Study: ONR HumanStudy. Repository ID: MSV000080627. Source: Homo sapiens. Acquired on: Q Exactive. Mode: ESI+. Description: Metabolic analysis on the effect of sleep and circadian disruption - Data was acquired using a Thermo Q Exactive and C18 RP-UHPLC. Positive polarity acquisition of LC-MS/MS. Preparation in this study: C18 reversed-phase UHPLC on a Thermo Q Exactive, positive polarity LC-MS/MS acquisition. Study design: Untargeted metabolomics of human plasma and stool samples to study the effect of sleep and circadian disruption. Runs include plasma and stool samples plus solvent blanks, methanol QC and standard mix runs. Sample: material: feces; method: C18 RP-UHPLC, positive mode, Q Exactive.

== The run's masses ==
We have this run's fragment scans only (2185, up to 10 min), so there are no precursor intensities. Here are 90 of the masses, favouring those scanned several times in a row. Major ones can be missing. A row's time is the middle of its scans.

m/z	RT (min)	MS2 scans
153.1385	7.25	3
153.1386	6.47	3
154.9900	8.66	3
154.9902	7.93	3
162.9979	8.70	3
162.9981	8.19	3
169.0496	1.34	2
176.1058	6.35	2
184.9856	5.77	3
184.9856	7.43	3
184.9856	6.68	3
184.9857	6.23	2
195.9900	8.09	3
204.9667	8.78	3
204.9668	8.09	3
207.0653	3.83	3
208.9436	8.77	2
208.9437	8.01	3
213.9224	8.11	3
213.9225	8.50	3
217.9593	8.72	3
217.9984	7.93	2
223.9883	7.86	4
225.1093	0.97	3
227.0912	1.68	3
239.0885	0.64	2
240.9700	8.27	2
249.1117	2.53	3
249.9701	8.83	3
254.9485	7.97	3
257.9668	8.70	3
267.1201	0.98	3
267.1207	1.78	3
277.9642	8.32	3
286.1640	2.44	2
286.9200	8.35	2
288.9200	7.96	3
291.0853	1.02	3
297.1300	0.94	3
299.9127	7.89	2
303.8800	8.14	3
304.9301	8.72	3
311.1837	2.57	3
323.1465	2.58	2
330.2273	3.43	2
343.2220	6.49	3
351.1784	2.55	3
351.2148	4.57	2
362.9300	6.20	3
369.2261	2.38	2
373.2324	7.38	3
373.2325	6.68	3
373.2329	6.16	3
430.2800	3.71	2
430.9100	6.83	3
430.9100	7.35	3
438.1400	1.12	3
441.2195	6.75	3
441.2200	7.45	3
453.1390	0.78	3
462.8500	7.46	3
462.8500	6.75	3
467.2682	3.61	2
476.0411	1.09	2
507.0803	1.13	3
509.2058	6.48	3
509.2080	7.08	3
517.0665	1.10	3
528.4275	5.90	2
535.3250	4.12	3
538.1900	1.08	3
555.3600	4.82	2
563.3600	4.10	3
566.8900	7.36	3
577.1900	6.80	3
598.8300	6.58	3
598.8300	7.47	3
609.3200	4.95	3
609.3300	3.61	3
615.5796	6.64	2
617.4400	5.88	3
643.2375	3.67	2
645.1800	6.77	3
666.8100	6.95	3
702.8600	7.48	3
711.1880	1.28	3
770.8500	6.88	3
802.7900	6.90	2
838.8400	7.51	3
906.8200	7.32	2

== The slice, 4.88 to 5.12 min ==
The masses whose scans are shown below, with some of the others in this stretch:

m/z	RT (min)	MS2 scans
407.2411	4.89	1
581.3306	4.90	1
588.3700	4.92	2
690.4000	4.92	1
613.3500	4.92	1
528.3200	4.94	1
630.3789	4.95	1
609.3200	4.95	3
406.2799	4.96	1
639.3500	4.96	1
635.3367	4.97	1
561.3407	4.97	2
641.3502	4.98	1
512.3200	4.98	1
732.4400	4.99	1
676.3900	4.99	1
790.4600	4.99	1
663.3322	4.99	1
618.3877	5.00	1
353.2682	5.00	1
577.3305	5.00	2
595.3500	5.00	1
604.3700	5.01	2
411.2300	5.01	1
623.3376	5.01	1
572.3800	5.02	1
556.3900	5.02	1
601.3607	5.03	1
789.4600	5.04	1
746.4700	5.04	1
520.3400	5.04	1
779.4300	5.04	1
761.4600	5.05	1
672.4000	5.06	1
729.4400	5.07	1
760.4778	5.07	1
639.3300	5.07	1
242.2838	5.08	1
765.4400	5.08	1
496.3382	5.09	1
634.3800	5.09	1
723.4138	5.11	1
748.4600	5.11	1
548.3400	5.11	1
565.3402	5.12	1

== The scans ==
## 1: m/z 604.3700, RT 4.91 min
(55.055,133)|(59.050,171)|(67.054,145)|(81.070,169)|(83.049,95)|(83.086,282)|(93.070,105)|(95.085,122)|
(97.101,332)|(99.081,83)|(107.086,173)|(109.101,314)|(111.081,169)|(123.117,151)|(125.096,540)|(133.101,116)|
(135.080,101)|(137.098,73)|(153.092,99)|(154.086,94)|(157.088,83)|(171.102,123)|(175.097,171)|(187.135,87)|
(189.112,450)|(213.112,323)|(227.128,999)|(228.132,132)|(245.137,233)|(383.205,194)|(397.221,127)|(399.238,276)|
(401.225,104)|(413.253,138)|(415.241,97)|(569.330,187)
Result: Likely formula C30H50O11 ([M+NH4]+, ion C30H54NO11+). Likely class: Glycerolipids.
Annotated peaks: 569.330: C30H49O10+ loss of H2O + NH3; 413.253: C22H37O7+; 399.238: C21H35O7+; 397.221: C21H33O7+; 383.205: C20H31O7+; 245.137: C12H21O5+; 227.128: C12H19O4+; 213.112: C11H17O4+; 189.112: C9H17O4+; 175.097: C8H15O4+; 171.102: C9H15O3+; 154.086: C8H12NO2+; 153.092: C9H13O2+; 135.080: C9H11O+; 133.101: C10H13+; 123.117: C9H15+; 111.081: C7H11O+; 109.101: C8H13+; 107.086: C8H11+; 99.081: C6H11O+; 97.101: C7H13+; 95.085: C7H11+; 93.070: C7H9+; 83.086: C6H11+; 83.049: C5H7O+; 81.070: C6H9+; 67.054: C5H7+; 59.050: C3H7O+; 55.055: C4H7+

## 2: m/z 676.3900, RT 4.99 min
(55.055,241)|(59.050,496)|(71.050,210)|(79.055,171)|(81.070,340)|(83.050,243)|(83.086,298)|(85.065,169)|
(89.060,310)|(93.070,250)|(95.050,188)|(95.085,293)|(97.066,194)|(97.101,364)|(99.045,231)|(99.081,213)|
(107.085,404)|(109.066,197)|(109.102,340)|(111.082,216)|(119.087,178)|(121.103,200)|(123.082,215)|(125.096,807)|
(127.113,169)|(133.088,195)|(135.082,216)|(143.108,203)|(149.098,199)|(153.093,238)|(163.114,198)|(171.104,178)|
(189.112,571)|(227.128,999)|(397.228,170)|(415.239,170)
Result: Best ion formula, uncertain: C33H58NO13+.
Annotated peaks: 227.128: C12H19O4+; 189.112: C9H17O4+; 119.087: C9H11+; 111.082: C7H11O+; 109.102: C8H13+; 109.066: C7H9O+; 107.085: C8H11+; 99.081: C6H11O+; 99.045: C5H7O2+; 97.101: C7H13+; 97.066: C6H9O+; 95.085: C7H11+; 95.050: C6H7O+; 93.070: C7H9+; 89.060: C4H9O2+; 85.065: C5H9O+; 83.086: C6H11+; 83.050: C5H7O+; 81.070: C6H9+; 79.055: C6H7+; 71.050: C4H7O+; 59.050: C3H7O+; 55.055: C4H7+

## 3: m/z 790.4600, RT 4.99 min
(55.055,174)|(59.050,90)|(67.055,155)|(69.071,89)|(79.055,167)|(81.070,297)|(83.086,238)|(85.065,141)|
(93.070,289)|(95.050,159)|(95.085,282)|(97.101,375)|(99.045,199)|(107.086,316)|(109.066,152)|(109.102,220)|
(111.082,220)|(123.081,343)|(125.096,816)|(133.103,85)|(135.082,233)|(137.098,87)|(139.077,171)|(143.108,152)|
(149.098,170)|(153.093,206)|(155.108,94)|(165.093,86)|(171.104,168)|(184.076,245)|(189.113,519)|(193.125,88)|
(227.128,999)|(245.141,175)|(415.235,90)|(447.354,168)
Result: Low-mass fragments fit 111.082 C7H11O+, 109.102 C8H13+, 109.066 C7H9O+, 107.086 C8H11+, 99.045 C5H7O2+, 97.101 C7H13+, 95.085 C7H11+, 93.070 C7H9+, 83.086 C6H11+, 81.070 C6H9+, 79.055 C6H7+, 69.071 C5H9+, 67.055 C5H7+, 59.050 C3H7O+, 55.055 C4H7+.

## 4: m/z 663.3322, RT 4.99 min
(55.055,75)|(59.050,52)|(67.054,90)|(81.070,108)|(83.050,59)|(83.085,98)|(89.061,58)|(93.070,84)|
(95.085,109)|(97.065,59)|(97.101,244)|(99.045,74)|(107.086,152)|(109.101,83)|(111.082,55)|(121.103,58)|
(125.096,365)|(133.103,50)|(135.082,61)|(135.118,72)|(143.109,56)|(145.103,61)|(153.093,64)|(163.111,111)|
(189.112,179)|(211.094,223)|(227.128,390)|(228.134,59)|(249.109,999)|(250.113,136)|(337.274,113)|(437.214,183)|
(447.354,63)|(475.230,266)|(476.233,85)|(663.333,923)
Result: Low-mass fragments fit 121.103 C9H13+, 111.082 C7H11O+, 109.101 C8H13+, 107.086 C8H11+, 99.045 C5H7O2+, 97.101 C7H13+, 95.085 C7H11+, 93.070 C7H9+, 89.061 C4H9O2+, 83.085 C6H11+, 81.070 C6H9+, 67.054 C5H7+, 59.050 C3H7O+, 55.055 C4H7+.

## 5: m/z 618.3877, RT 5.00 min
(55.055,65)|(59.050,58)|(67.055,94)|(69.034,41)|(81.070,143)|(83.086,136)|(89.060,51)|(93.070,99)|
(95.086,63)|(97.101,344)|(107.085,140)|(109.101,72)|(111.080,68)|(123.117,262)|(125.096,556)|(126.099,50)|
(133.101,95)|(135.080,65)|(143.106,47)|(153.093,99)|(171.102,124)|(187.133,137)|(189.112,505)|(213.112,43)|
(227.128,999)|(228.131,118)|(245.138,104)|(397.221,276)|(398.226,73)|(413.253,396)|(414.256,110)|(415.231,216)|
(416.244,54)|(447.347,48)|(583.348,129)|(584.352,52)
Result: Best ion formula, uncertain: C31H56NO11+.
Annotated peaks: 583.348: C31H51O10+ loss of H2O + NH3; 447.347: C28H47O4+; 415.231: C21H35O8+; 413.253: C22H37O7+; 397.221: C21H33O7+; 245.138: C12H21O5+; 227.128: C12H19O4+; 213.112: C11H17O4+; 189.112: C9H17O4+; 187.133: C10H19O3+; 171.102: C9H15O3+; 143.106: C8H15O2+; 135.080: C9H11O+; 133.101: C10H13+; 123.117: C9H15+; 111.080: C7H11O+; 109.101: C8H13+; 107.085: C8H11+; 97.101: C7H13+; 95.086: C7H11+; 93.070: C7H9+; 89.060: C4H9O2+; 83.086: C6H11+; 81.070: C6H9+; 69.034: C4H5O+; 67.055: C5H7+; 59.050: C3H7O+; 55.055: C4H7+

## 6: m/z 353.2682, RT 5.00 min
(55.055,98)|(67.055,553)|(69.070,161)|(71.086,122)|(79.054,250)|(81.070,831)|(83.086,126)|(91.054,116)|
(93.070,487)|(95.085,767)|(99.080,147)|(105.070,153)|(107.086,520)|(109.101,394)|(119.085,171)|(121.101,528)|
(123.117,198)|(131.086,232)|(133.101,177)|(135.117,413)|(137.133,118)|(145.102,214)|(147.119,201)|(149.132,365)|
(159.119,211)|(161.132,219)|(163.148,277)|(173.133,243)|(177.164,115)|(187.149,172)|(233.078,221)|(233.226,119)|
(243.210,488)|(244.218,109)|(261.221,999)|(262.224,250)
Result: A weak lead: MG 18:3, C21H36O4, [M+H]+.
Annotated peaks: 261.221: C18H29O+ loss of C3H8O3; 243.210: C18H27+; 233.226: C17H29+; 187.149: C14H19+; 177.164: C13H21+; 173.133: C13H17+; 163.148: C12H19+; 161.132: C12H17+; 149.132: C11H17+; 145.102: C11H13+; 137.133: C10H17+; 135.117: C10H15+; 133.101: C10H13+; 131.086: C10H11+; 123.117: C9H15+; 121.101: C9H13+; 119.085: C9H11+; 109.101: C8H13+; 107.086: C8H11+; 105.070: C8H9+; 99.080: C6H11O+; 95.085: C7H11+; 93.070: C7H9+; 91.054: C7H7+; 83.086: C6H11+; 81.070: C6H9+; 79.054: C6H7+; 71.086: C5H11+; 69.070: C5H9+; 67.055: C5H7+; 55.055: C4H7+

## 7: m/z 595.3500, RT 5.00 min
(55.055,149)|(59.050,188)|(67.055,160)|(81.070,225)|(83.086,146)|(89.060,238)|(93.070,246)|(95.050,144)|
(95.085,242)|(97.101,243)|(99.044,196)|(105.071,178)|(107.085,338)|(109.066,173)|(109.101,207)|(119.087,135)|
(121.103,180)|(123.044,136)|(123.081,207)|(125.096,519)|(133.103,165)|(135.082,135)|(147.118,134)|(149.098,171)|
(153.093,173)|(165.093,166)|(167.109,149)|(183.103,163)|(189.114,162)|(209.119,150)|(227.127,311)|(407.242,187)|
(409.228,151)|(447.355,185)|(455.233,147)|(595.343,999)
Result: Low-mass fragments fit 121.103 C9H13+, 109.101 C8H13+, 109.066 C7H9O+, 107.085 C8H11+, 105.071 C8H9+, 97.101 C7H13+, 95.050 C6H7O+, 93.070 C7H9+, 89.060 C4H9O2+, 83.086 C6H11+, 81.070 C6H9+, 67.055 C5H7+, 59.050 C3H7O+, 55.055 C4H7+. Often a marker: 89.060 (polyethylene glycol unit); isomers are possible.

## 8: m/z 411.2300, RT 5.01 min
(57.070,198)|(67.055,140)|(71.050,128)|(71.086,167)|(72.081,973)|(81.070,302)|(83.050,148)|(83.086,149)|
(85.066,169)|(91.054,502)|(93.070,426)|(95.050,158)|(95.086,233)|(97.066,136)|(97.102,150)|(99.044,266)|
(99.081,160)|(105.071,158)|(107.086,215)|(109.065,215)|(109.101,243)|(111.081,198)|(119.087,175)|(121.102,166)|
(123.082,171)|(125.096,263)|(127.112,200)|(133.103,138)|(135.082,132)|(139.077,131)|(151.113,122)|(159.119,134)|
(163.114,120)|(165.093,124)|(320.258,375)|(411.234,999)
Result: Low-mass fragments fit 121.102 C9H13+, 119.087 C9H11+, 109.101 C8H13+, 107.086 C8H11+, 105.071 C8H9+, 97.102 C7H13+, 97.066 C6H9O+, 95.086 C7H11+, 93.070 C7H9+, 91.054 C7H7+, 83.086 C6H11+, 81.070 C6H9+, 72.081 C4H10N+, 71.086 C5H11+, 67.055 C5H7+, 57.070 C4H9+. Often a marker: 91.054 (benzyl or tropylium); isomers are possible. Tentative formulas, best first: C21H35N2O4S+ 0.20.

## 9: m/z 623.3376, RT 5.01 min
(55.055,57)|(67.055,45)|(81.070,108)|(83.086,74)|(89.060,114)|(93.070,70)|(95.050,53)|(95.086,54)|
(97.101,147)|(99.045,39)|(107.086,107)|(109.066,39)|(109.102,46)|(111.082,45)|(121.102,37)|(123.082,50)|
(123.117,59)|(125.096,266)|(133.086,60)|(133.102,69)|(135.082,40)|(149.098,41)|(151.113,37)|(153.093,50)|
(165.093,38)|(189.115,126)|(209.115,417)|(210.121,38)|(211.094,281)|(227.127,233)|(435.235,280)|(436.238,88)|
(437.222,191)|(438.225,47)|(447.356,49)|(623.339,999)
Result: Likely formula C31H52O11 ([M+Na]+, ion C31H52NaO11+).
Annotated peaks: 623.339: C31H52NaO11+ precursor; 211.094: C9H16NaO4+; 209.115: C10H18NaO3+; 133.102: C10H13+; 133.086: C6H13O3+; 123.117: C9H15+; 121.102: C9H13+; 111.082: C7H11O+; 109.102: C8H13+; 109.066: C7H9O+; 107.086: C8H11+; 99.045: C5H7O2+; 97.101: C7H13+; 95.086: C7H11+; 95.050: C6H7O+; 93.070: C7H9+; 89.060: C4H9O2+; 83.086: C6H11+; 81.070: C6H9+; 67.055: C5H7+; 55.055: C4H7+

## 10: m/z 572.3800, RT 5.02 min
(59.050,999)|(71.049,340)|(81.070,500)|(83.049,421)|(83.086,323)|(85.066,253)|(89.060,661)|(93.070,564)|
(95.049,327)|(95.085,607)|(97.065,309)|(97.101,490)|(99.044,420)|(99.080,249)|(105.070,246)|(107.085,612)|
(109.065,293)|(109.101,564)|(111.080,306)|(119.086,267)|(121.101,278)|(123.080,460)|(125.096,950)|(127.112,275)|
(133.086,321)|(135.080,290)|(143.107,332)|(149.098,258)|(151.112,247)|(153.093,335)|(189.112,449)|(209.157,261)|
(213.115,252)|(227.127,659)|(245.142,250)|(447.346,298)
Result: Low-mass fragments fit 121.101 C9H13+, 119.086 C9H11+, 109.101 C8H13+, 107.085 C8H11+, 105.070 C8H9+, 97.101 C7H13+, 95.085 C7H11+, 93.070 C7H9+, 89.060 C4H9O2+, 85.066 C5H9O+, 83.086 C6H11+, 81.070 C6H9+, 59.050 C3H7O+. Often a marker: 89.060 (polyethylene glycol unit); isomers are possible. Tentative formulas, best first: C30H54NO9+ 0.23.

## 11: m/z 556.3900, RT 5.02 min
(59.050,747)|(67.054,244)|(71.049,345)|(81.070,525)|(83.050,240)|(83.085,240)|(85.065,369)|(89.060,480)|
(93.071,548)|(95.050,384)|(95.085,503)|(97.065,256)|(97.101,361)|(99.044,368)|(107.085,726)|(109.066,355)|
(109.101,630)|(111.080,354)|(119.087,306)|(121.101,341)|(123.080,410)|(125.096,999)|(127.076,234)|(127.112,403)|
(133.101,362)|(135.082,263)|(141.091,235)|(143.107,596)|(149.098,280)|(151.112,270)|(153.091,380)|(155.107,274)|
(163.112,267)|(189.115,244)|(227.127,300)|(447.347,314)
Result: Low-mass fragments fit 133.101 C10H13+, 109.101 C8H13+, 109.066 C7H9O+, 107.085 C8H11+, 97.101 C7H13+, 95.085 C7H11+, 95.050 C6H7O+, 93.071 C7H9+, 89.060 C4H9O2+, 83.085 C6H11+, 81.070 C6H9+, 67.054 C5H7+, 59.050 C3H7O+. Often a marker: 89.060 (polyethylene glycol unit); isomers are possible.

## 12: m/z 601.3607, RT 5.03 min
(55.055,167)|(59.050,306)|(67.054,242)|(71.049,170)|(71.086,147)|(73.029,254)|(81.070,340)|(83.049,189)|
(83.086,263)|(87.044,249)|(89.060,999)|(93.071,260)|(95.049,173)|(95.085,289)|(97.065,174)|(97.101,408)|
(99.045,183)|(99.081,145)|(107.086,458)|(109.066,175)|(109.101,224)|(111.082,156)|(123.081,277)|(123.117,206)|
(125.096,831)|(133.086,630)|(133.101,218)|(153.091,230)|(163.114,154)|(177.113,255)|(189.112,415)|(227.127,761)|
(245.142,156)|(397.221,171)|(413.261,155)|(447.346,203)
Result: Likely formula C31H52O11 ([M+H]+, ion C31H53O11+). This ion alone may not settle the call.
Annotated peaks: 447.346: C28H47O4+; 397.221: C21H33O7+; 227.127: C12H19O4+; 189.112: C9H17O4+; 177.113: C8H17O4+; 153.091: C9H13O2+; 133.101: C10H13+; 133.086: C6H13O3+; 123.117: C9H15+; 111.082: C7H11O+; 109.101: C8H13+; 109.066: C7H9O+; 107.086: C8H11+; 99.081: C6H11O+; 99.045: C5H7O2+; 97.101: C7H13+; 97.065: C6H9O+; 95.085: C7H11+; 95.049: C6H7O+; 93.071: C7H9+; 89.060: C4H9O2+; 87.044: C4H7O2+; 83.086: C6H11+; 83.049: C5H7O+; 81.070: C6H9+; 73.029: C3H5O2+; 71.086: C5H11+; 71.049: C4H7O+; 67.054: C5H7+; 59.050: C3H7O+; 55.055: C4H7+

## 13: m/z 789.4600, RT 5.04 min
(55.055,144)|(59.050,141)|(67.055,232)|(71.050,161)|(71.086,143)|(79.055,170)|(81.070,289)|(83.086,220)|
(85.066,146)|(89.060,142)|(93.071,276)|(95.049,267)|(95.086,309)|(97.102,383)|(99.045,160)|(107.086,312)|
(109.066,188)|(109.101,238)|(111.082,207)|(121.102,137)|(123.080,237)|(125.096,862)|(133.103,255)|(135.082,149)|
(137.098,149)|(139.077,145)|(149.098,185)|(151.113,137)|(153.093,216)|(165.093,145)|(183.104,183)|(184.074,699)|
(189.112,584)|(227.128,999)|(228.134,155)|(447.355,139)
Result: Low-mass fragments fit 121.102 C9H13+, 111.082 C7H11O+, 109.101 C8H13+, 109.066 C7H9O+, 107.086 C8H11+, 99.045 C5H7O2+, 97.102 C7H13+, 95.086 C7H11+, 93.071 C7H9+, 89.060 C4H9O2+, 85.066 C5H9O+, 83.086 C6H11+, 81.070 C6H9+, 79.055 C6H7+, 71.086 C5H11+, 67.055 C5H7+, 59.050 C3H7O+, 55.055 C4H7+.

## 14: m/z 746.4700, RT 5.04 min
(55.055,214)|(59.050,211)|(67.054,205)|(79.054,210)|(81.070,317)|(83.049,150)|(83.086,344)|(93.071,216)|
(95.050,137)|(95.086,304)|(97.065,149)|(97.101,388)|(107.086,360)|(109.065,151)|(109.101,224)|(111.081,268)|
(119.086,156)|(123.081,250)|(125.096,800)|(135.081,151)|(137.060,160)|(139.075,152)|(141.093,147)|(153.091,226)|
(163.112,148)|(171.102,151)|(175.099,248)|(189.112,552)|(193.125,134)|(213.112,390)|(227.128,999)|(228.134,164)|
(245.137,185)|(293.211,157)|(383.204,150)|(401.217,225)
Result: Low-mass fragments fit 119.086 C9H11+, 109.101 C8H13+, 107.086 C8H11+, 97.101 C7H13+, 95.086 C7H11+, 95.050 C6H7O+, 93.071 C7H9+, 83.086 C6H11+, 81.070 C6H9+, 79.054 C6H7+, 67.054 C5H7+, 59.050 C3H7O+, 55.055 C4H7+. Tentative formulas, best first: C38H68NO13+ 0.11.

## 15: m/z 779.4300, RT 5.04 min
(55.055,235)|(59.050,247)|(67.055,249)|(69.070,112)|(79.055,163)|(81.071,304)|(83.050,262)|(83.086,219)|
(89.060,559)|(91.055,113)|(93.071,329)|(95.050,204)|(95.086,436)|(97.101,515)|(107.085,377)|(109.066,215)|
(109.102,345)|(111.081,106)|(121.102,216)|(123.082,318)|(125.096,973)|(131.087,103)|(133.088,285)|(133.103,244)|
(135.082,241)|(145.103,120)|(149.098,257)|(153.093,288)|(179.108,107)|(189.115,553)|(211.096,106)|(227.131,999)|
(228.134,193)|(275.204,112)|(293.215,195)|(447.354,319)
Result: Low-mass fragments fit 131.087 C10H11+, 121.102 C9H13+, 111.081 C7H11O+, 109.102 C8H13+, 109.066 C7H9O+, 107.085 C8H11+, 97.101 C7H13+, 95.086 C7H11+, 93.071 C7H9+, 91.055 C7H7+, 89.060 C4H9O2+, 83.086 C6H11+, 83.050 C5H7O+, 81.071 C6H9+, 79.055 C6H7+, 69.070 C5H9+, 67.055 C5H7+, 59.050 C3H7O+, 55.055 C4H7+. Often a marker: 89.060 (polyethylene glycol unit); isomers are possible.

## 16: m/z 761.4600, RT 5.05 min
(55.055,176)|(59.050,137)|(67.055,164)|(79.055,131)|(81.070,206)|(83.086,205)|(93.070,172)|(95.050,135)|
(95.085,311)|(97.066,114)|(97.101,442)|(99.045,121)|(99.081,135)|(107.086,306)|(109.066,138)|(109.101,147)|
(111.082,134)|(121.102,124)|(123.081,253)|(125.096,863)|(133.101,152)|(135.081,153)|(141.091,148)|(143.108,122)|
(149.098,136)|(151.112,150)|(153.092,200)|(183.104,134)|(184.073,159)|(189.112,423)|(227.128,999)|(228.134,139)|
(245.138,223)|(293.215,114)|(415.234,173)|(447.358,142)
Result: Low-mass fragments fit 133.101 C10H13+, 121.102 C9H13+, 111.082 C7H11O+, 109.101 C8H13+, 109.066 C7H9O+, 107.086 C8H11+, 99.081 C6H11O+, 99.045 C5H7O2+, 97.101 C7H13+, 95.085 C7H11+, 95.050 C6H7O+, 93.070 C7H9+, 83.086 C6H11+, 81.070 C6H9+, 79.055 C6H7+, 67.055 C5H7+, 59.050 C3H7O+, 55.055 C4H7+.

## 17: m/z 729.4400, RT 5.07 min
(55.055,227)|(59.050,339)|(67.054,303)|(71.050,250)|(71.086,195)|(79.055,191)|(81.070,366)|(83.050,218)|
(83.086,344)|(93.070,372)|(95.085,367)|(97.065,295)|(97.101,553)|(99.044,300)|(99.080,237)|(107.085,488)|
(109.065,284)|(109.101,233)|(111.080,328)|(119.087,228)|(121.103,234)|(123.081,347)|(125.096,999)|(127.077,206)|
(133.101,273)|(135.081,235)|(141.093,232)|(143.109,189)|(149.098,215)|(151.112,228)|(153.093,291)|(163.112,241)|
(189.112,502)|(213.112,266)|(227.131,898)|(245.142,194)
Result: Low-mass fragments fit 133.101 C10H13+, 109.101 C8H13+, 107.085 C8H11+, 97.101 C7H13+, 95.085 C7H11+, 93.070 C7H9+, 83.086 C6H11+, 83.050 C5H7O+, 81.070 C6H9+, 79.055 C6H7+, 71.086 C5H11+, 71.050 C4H7O+, 67.054 C5H7+, 59.050 C3H7O+, 55.055 C4H7+.

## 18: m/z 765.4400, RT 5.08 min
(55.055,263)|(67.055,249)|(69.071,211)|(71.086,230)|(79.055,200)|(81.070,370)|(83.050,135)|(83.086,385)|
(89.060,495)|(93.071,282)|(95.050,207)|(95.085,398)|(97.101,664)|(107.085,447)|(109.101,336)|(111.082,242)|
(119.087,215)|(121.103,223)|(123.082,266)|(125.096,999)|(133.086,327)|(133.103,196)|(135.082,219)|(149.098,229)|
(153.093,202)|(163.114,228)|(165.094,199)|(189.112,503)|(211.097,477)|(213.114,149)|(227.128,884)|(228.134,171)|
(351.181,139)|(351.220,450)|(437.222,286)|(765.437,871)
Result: Likely formula C39H66O13 ([M+Na]+, ion C39H66NaO13+). A better scan would help confirm this.
Annotated peaks: 765.437: C39H66NaO13+ precursor; 351.220: C20H31O5+; 227.128: C12H19O4+; 213.114: C11H17O4+; 211.097: C11H15O4+; 189.112: C9H17O4+; 133.086: C6H13O3+; 111.082: C7H11O+; 109.101: C8H13+; 107.085: C8H11+; 97.101: C7H13+; 95.085: C7H11+; 95.050: C6H7O+; 93.071: C7H9+; 89.060: C4H9O2+; 83.086: C6H11+; 83.050: C5H7O+; 81.070: C6H9+; 79.055: C6H7+; 71.086: C5H11+; 69.071: C5H9+; 67.055: C5H7+; 55.055: C4H7+

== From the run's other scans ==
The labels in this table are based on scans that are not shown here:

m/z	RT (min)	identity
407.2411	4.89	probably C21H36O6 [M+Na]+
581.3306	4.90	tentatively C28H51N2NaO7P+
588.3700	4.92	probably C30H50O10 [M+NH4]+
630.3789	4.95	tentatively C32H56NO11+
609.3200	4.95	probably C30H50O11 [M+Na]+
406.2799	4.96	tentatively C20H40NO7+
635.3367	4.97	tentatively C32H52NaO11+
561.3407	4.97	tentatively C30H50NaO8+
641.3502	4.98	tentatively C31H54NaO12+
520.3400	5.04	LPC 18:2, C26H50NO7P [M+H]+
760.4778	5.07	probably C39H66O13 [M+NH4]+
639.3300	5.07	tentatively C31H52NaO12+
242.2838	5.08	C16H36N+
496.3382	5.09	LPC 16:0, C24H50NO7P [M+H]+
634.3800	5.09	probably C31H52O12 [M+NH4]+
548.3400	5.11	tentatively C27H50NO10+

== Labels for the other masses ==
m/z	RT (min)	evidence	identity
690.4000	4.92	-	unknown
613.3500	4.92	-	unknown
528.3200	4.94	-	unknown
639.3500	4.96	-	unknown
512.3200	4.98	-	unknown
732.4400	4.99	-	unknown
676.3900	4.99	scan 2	tentatively C33H58NO13+
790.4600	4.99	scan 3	unknown
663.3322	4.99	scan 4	unknown
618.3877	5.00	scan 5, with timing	probably [M+NH4]+ of the molecule that gives 601.3607 (C31H52O11)
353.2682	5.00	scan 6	tentatively MG 18:3, C21H36O4 [M+H]+
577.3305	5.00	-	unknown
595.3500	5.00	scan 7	unknown
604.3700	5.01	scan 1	probably C30H50O11 [M+NH4]+
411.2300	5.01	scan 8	unknown
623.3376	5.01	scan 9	probably C31H52O11 [M+Na]+
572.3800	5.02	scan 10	unknown
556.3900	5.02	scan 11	unknown
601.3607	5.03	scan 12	probably C31H52O11 [M+H]+
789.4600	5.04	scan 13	unknown
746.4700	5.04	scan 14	unknown
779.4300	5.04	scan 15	unknown
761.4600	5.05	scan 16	unknown
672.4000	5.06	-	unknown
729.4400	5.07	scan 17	unknown
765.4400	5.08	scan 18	probably C39H66O13 [M+Na]+
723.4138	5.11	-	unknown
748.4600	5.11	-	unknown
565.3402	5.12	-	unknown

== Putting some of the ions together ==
- At 5.03 min, 2 masses probably come from one molecule, C31H52O11: 601.3607 [M+H]+ and 618.3877 [M+NH4]+.